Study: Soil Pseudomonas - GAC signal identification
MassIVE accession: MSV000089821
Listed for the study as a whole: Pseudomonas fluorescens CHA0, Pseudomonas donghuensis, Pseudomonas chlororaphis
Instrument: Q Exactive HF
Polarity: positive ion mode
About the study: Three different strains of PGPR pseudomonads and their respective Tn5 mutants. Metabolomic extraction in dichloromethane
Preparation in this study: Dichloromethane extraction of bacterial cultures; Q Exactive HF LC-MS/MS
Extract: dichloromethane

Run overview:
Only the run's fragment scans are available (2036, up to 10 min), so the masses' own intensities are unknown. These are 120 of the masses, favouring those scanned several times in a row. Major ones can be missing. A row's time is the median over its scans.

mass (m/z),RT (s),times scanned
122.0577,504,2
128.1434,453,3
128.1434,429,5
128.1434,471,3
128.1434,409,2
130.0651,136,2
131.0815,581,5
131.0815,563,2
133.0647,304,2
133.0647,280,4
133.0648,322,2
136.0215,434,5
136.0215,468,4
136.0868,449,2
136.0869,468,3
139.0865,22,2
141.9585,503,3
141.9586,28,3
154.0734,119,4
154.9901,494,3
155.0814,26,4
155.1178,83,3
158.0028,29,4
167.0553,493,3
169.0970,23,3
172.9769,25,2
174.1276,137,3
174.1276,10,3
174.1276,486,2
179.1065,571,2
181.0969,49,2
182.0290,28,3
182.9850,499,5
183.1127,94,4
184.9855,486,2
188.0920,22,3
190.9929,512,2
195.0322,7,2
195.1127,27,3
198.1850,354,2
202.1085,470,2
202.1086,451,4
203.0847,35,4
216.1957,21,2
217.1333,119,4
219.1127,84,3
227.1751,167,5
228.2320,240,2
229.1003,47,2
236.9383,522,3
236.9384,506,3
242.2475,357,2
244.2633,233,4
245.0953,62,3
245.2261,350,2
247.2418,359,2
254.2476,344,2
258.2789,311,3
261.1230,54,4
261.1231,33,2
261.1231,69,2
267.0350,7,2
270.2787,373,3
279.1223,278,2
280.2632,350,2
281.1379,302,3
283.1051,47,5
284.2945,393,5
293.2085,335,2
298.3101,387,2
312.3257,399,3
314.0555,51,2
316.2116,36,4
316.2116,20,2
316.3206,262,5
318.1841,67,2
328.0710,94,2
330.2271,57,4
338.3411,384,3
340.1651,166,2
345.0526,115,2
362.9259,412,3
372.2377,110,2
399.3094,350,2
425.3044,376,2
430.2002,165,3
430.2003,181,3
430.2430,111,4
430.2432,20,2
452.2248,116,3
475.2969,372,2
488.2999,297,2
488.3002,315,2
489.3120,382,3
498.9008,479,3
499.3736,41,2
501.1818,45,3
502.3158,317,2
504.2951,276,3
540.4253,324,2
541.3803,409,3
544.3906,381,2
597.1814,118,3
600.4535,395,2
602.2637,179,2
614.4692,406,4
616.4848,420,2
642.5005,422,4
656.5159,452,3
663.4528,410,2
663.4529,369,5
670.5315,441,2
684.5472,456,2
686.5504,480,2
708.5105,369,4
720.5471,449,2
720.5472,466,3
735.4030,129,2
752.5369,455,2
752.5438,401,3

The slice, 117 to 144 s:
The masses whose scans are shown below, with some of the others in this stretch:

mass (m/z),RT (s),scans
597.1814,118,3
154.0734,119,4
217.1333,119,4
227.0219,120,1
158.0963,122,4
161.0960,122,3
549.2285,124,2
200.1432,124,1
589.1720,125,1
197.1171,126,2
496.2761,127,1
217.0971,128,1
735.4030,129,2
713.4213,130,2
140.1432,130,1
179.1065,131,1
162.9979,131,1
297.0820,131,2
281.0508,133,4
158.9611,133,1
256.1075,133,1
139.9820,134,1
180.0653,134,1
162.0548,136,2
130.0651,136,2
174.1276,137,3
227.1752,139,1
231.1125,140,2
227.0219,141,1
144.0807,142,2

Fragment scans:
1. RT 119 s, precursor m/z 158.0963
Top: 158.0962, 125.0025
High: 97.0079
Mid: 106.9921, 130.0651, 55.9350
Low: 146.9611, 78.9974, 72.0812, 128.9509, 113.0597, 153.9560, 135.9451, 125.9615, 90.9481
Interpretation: Mass differences fit C2H4 to 130.0651. Low-mass fragments fit 130.0651 C9H8N+. No confident formula. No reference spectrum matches.

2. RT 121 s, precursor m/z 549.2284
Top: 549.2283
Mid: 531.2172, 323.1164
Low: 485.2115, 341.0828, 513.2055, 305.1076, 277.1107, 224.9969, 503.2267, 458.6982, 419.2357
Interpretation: No confident formula. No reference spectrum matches.

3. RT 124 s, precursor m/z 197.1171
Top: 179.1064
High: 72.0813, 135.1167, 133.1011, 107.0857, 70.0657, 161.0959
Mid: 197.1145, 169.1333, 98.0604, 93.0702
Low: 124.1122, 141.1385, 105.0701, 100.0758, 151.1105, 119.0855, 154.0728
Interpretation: Mass differences fit H2O to 179.1064, 2 H2O to 161.0959, CH2O2 + H2O to 133.1011. Low-mass fragments fit 135.1167 C10H15+, 133.1011 C10H13+, 124.1122 C8H14N+, 119.0855 C9H11+, 107.0857 C8H11+, 105.0701 C8H9+, 93.0702 C7H9+, 72.0813 C4H10N+. No confident formula. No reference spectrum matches.

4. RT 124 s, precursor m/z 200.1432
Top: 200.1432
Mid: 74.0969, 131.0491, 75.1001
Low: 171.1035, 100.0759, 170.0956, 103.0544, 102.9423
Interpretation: Low-mass fragments fit 103.0544 C8H7+, 74.0969 C4H12N+. No confident formula. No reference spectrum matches.

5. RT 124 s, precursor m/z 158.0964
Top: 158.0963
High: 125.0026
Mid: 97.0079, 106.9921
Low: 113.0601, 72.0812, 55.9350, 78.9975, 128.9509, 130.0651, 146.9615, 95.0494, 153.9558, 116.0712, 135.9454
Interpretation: Low-mass fragments fit 130.0651 C9H8N+. No confident formula. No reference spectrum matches.

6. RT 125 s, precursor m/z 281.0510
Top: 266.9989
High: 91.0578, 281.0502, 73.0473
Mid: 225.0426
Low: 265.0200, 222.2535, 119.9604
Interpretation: Likely siloxane background ion.

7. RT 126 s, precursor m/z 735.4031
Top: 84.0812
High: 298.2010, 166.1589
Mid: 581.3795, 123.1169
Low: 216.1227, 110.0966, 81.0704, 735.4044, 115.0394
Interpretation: Low-mass fragments fit 166.1589 C11H20N+, 123.1169 C9H15+, 110.0966 C7H12N+, 84.0812 C5H10N+, 81.0704 C6H9+. Often a marker: 84.0812 (lysine or pipecolate immonium); isomers are possible. No confident formula. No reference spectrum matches.

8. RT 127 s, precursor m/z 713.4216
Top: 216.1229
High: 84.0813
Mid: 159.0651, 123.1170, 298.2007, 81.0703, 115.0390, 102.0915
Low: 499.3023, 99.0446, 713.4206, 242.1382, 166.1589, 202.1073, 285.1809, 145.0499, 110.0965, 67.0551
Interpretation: Best ion formula, uncertain: C36H61N2O12+.
Peak formulas, by exact mass:
- 81.0703 = C6H9+
- 84.0813 = C5H10N+
- 99.0446 = C5H7O2+
- 102.0915 = C5H12NO+
- 115.0390 = C5H7O3+
- 123.1170 = C9H15+
- 159.0651 = C7H11O4+
- 166.1589 = C11H20N+
- 202.1073 = C9H16NO4+
- 216.1229 = C10H18NO4+
- 242.1382 = C12H20NO4+
- 499.3023 = C25H43N2O8+
- 713.4206 = C36H61N2O12+ precursor

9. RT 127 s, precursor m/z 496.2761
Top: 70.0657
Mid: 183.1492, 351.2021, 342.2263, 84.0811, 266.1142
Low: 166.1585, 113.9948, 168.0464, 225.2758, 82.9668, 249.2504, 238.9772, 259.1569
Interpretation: C23H38N5O7+; most likely C23H37N5O7 as [M+H]+. No structure assigned. Likely class: Polypeptides.
Peak formulas, by exact mass:
- 70.0657 = C4H8N+
- 84.0811 = C5H10N+
- 166.1585 = C11H20N+
- 183.1492 = C10H19N2O+
- 266.1142 = C12H16N3O4+
- 342.2263 = C16H30N4O4+•
Chance of each structure for C23H37N5O7 [M+H]+:
- CCC(C)C(NC(=O)C1CCCN1C(=O)CNC(=O)C1CCC(=O)N1)C(=O)NC(C(=O)O)C(C)C (in silico) (8%)
- CC(C)CC(NC(=O)C1CCCN1C(=O)CNC(=O)C1CCC(=O)N1)C(=O)NC(C(=O)O)C(C)C (in silico) (6%)
- something else (86%)

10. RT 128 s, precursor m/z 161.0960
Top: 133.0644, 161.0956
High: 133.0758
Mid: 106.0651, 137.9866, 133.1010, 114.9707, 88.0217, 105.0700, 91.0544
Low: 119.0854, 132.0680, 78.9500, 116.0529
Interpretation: Composition C11H13O+; not identified further. Possibly formed in the source.

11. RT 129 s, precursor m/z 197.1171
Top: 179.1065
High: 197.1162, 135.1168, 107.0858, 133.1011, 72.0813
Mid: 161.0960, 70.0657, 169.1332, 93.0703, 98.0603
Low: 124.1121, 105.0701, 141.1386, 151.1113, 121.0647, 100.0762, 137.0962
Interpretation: Mass differences fit H2O to 179.1065, 2 H2O to 161.0960, CH2O2 + H2O to 133.1011. Low-mass fragments fit 135.1168 C10H15+, 133.1011 C10H13+, 124.1121 C8H14N+, 107.0858 C8H11+, 105.0701 C8H9+, 93.0703 C7H9+, 72.0813 C4H10N+. No confident formula. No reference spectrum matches.

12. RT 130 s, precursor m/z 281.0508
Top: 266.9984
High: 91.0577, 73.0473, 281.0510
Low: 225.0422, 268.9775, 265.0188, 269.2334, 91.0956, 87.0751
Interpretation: Likely siloxane background ion.

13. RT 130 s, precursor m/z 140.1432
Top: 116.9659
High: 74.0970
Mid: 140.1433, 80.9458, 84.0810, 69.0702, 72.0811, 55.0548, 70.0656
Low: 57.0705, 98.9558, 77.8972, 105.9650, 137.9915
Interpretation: Composition C9H18N+; not identified further. Likely class: Organonitrogen compounds.
Peak formulas, by exact mass:
- 55.0548 = C4H7+ loss of C5H11N
- 57.0705 = C4H9+ loss of C5H9N
- 69.0702 = C5H9+ loss of C4H9N
- 70.0656 = C4H8N+ loss of C5H10
- 72.0811 = C4H10N+ loss of C5H8
- 74.0970 = C4H12N+ loss of C5H6
- 84.0810 = C5H10N+ loss of C4H8
- 140.1433 = C9H18N+ precursor

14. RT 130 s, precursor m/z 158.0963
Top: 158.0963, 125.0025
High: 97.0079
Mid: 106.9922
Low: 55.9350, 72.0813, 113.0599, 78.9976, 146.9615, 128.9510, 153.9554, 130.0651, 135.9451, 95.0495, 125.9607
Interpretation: No confident formula. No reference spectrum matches.

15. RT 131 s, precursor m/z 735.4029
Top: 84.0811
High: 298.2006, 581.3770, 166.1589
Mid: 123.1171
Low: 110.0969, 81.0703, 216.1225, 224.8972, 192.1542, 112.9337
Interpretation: Low-mass fragments fit 166.1589 C11H20N+, 123.1171 C9H15+, 110.0969 C7H12N+, 84.0811 C5H10N+, 81.0703 C6H9+. Often a marker: 84.0811 (lysine or pipecolate immonium); isomers are possible. No confident formula. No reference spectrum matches.

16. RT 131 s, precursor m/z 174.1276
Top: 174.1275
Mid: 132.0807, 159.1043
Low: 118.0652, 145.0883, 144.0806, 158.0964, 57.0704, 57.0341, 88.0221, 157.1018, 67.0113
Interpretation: Likely 2,2,4-Trimethyl-1,2-dihydroquinoline, CC1=CC(C)(C)Nc2ccccc21 (C12H15N, [M+H]+). A better scan would help confirm this.
Peak formulas, by exact mass:
- 57.0704 = C4H9+
- 118.0652 = C8H8N+ loss of C4H8
- 132.0807 = C9H10N+ loss of C3H6
- 144.0806 = C10H10N+ loss of C2H6
- 145.0883 = C10H11N+•
- 157.1018 = C12H13+ loss of NH3
- 158.0964 = C11H12N+ loss of CH4
- 159.1043 = C11H13N+•
- 174.1275 = C12H16N+ precursor
Chance of each structure for C12H15N [M+H]+:
- 2,2,4-Trimethyl-1,2-dihydroquinoline, CC1=CC(C)(C)Nc2ccccc21 (71%)
- something else (29%)

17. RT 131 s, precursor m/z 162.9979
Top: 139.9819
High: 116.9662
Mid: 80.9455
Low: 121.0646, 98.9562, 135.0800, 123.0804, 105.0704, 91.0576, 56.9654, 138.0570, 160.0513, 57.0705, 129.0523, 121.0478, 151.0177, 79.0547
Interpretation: Likely inorganic or metal-containing ion.

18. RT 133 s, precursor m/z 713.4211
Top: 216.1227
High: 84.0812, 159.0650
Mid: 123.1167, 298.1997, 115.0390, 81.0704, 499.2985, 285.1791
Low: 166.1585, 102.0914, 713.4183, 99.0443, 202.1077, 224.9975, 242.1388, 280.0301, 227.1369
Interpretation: Best ion formula, uncertain: C36H61N2O12+.
Peak formulas, by exact mass:
- 81.0704 = C6H9+
- 84.0812 = C5H10N+
- 99.0443 = C5H7O2+
- 102.0914 = C5H12NO+
- 115.0390 = C5H7O3+
- 123.1167 = C9H15+
- 159.0650 = C7H11O4+
- 166.1585 = C11H20N+
- 202.1077 = C9H16NO4+
- 216.1227 = C10H18NO4+
- 242.1388 = C12H20NO4+
- 713.4183 = C36H61N2O12+ precursor

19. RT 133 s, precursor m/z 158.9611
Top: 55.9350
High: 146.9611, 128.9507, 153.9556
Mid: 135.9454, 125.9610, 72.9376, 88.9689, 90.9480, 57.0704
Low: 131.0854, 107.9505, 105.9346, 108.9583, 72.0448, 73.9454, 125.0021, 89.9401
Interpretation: Likely inorganic or metal-containing ion.

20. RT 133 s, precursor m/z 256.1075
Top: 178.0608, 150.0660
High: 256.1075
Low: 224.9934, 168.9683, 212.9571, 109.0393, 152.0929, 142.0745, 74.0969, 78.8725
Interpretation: C14H14N3O2+; most likely C14H13N3O2 as [M+H]+. No structure assigned. A better scan would help confirm this.
Peak formulas, by exact mass:
- 150.0660 = C7H8N3O+
- 178.0608 = C8H8N3O2+ loss of C6H6
- 256.1075 = C14H14N3O2+ precursor
Chance of each structure for C14H13N3O2 [M+H]+:
- Cc1c(O)n2ncc(Cc3ccccc3)c2[nH]c1=O (11%)
- something else (89%)

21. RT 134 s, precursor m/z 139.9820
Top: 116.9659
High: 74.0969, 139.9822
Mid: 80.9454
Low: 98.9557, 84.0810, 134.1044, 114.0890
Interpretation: Likely inorganic or metal-containing ion.

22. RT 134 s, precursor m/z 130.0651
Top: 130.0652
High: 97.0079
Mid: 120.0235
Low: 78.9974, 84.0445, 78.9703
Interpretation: Composition C9H8N+; not identified further.

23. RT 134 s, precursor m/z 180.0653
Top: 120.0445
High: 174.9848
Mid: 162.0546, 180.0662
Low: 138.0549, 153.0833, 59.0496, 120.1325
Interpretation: Likely N-Acetylanthranilic acid, CC(=O)Nc1ccccc1C(=O)O (C9H9NO3, [M+H]+).
Peak formulas, by exact mass:
- 59.0496 = C3H7O+
- 120.0445 = C7H6NO+ loss of C2H4O2
- 138.0549 = C7H8NO2+ loss of C2H2O
- 162.0546 = C9H8NO2+ loss of H2O
- 180.0662 = C9H10NO3+ precursor
Chance of each structure for C9H9NO3 [M+H]+:
- N-Acetylanthranilic acid, CC(=O)Nc1ccccc1C(=O)O (79%)
- something else (21%)

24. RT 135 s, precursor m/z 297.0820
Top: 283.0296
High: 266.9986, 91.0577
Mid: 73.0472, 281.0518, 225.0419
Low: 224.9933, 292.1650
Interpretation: Reads as iron adduct ion (FeC10H25O4S+).

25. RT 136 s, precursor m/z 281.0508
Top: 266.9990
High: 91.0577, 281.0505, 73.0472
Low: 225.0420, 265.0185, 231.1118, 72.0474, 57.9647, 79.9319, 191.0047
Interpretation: Likely siloxane background ion.

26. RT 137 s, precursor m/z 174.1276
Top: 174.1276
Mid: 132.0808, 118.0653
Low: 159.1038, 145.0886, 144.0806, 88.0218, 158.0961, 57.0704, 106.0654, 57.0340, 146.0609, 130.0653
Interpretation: Likely 2,2,4-Trimethyl-1,2-dihydroquinoline, CC1=CC(C)(C)Nc2ccccc21 or a close isomer (C12H15N, [M+H]+).
Peak formulas, by exact mass:
- 57.0704 = C4H9+
- 106.0654 = C7H8N+ loss of C5H8
- 118.0653 = C8H8N+ loss of C4H8
- 130.0653 = C9H8N+ loss of C3H8
- 132.0808 = C9H10N+ loss of C3H6
- 144.0806 = C10H10N+ loss of C2H6
- 145.0886 = C10H11N+•
- 158.0961 = C11H12N+ loss of CH4
- 159.1038 = C11H13N+•
- 174.1276 = C12H16N+ precursor
Chance of each structure for C12H15N [M+H]+:
- 2,2,4-Trimethyl-1,2-dihydroquinoline, CC1=CC(C)(C)Nc2ccccc21 (46%)
- something else (54%)

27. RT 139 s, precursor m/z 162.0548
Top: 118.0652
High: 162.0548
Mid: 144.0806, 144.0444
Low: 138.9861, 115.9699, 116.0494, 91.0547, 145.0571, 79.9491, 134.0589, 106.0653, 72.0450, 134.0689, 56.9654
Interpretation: C9H8NO2+; most likely C9H7NO2 as [M+H]+. No structure assigned. A better scan would help confirm this.
Peak formulas, by exact mass:
- 91.0547 = C7H7+ loss of C2HNO2
- 116.0494 = C8H6N+ loss of CH2O2
- 118.0652 = C8H8N+ loss of CO2
- 144.0444 = C9H6NO+ loss of H2O
- 162.0548 = C9H8NO2+ precursor

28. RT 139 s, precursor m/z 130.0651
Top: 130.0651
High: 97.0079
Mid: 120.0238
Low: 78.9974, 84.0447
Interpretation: Composition C9H8N+; not identified further.

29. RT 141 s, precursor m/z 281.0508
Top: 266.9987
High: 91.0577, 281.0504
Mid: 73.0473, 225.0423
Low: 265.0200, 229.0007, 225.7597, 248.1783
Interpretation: Likely siloxane background ion.

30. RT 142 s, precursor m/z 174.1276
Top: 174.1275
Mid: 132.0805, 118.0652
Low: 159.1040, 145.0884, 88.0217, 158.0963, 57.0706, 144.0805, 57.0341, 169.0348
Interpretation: Likely 2,2,4-Trimethyl-1,2-dihydroquinoline, CC1=CC(C)(C)Nc2ccccc21 (C12H15N, [M+H]+). Likely class: Quinolines and derivatives. A better scan would help confirm this.
Peak formulas, by exact mass:
- 57.0706 = C4H9+
- 118.0652 = C8H8N+ loss of C4H8
- 132.0805 = C9H10N+ loss of C3H6
- 144.0805 = C10H10N+ loss of C2H6
- 145.0884 = C10H11N+•
- 158.0963 = C11H12N+ loss of CH4
- 159.1040 = C11H13N+•
- 174.1275 = C12H16N+ precursor
Chance of each structure for C12H15N [M+H]+:
- 2,2,4-Trimethyl-1,2-dihydroquinoline, CC1=CC(C)(C)Nc2ccccc21 (87%)
- something else (13%)

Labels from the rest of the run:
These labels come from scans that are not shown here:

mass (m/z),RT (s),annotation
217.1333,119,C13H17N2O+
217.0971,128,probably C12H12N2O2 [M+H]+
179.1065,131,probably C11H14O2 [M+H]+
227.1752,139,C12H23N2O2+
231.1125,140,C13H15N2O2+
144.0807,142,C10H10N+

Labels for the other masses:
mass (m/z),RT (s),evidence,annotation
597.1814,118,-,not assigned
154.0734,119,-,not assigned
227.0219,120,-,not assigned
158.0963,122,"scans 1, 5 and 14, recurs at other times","not assigned (perhaps background, or a peak's tail)"
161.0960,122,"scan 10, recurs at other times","probably C11H13O+ (perhaps background, or a peak's tail)"
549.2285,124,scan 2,not assigned
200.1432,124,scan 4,not assigned
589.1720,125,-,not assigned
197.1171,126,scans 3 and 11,not assigned
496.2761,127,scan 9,probably C23H37N5O7 [M+H]+
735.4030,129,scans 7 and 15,not assigned
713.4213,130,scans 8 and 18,tentatively C36H61N2O12+
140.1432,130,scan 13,C9H18N+
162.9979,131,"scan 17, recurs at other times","probably an inorganic or metal-containing ion (perhaps background, or a peak's tail)"
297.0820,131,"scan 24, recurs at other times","probably an iron adduct ion (perhaps background, or a peak's tail)"
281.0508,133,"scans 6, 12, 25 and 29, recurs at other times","probably a siloxane background ion (perhaps background, or a peak's tail)"
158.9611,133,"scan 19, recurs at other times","probably an inorganic or metal-containing ion (perhaps background, or a peak's tail)"
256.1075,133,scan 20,probably C14H13N3O2 [M+H]+
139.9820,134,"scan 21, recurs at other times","probably an inorganic or metal-containing ion (perhaps background, or a peak's tail)"
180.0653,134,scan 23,"likely N-Acetylanthranilic acid, C9H9NO3 [M+H]+"
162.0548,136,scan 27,probably C9H7NO2 [M+H]+
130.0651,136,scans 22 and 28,probably C9H8N+
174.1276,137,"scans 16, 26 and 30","likely 2,2,4-Trimethyl-1,2-dihydroquinoline, C12H15N [M+H]+, usually a lab contaminant"
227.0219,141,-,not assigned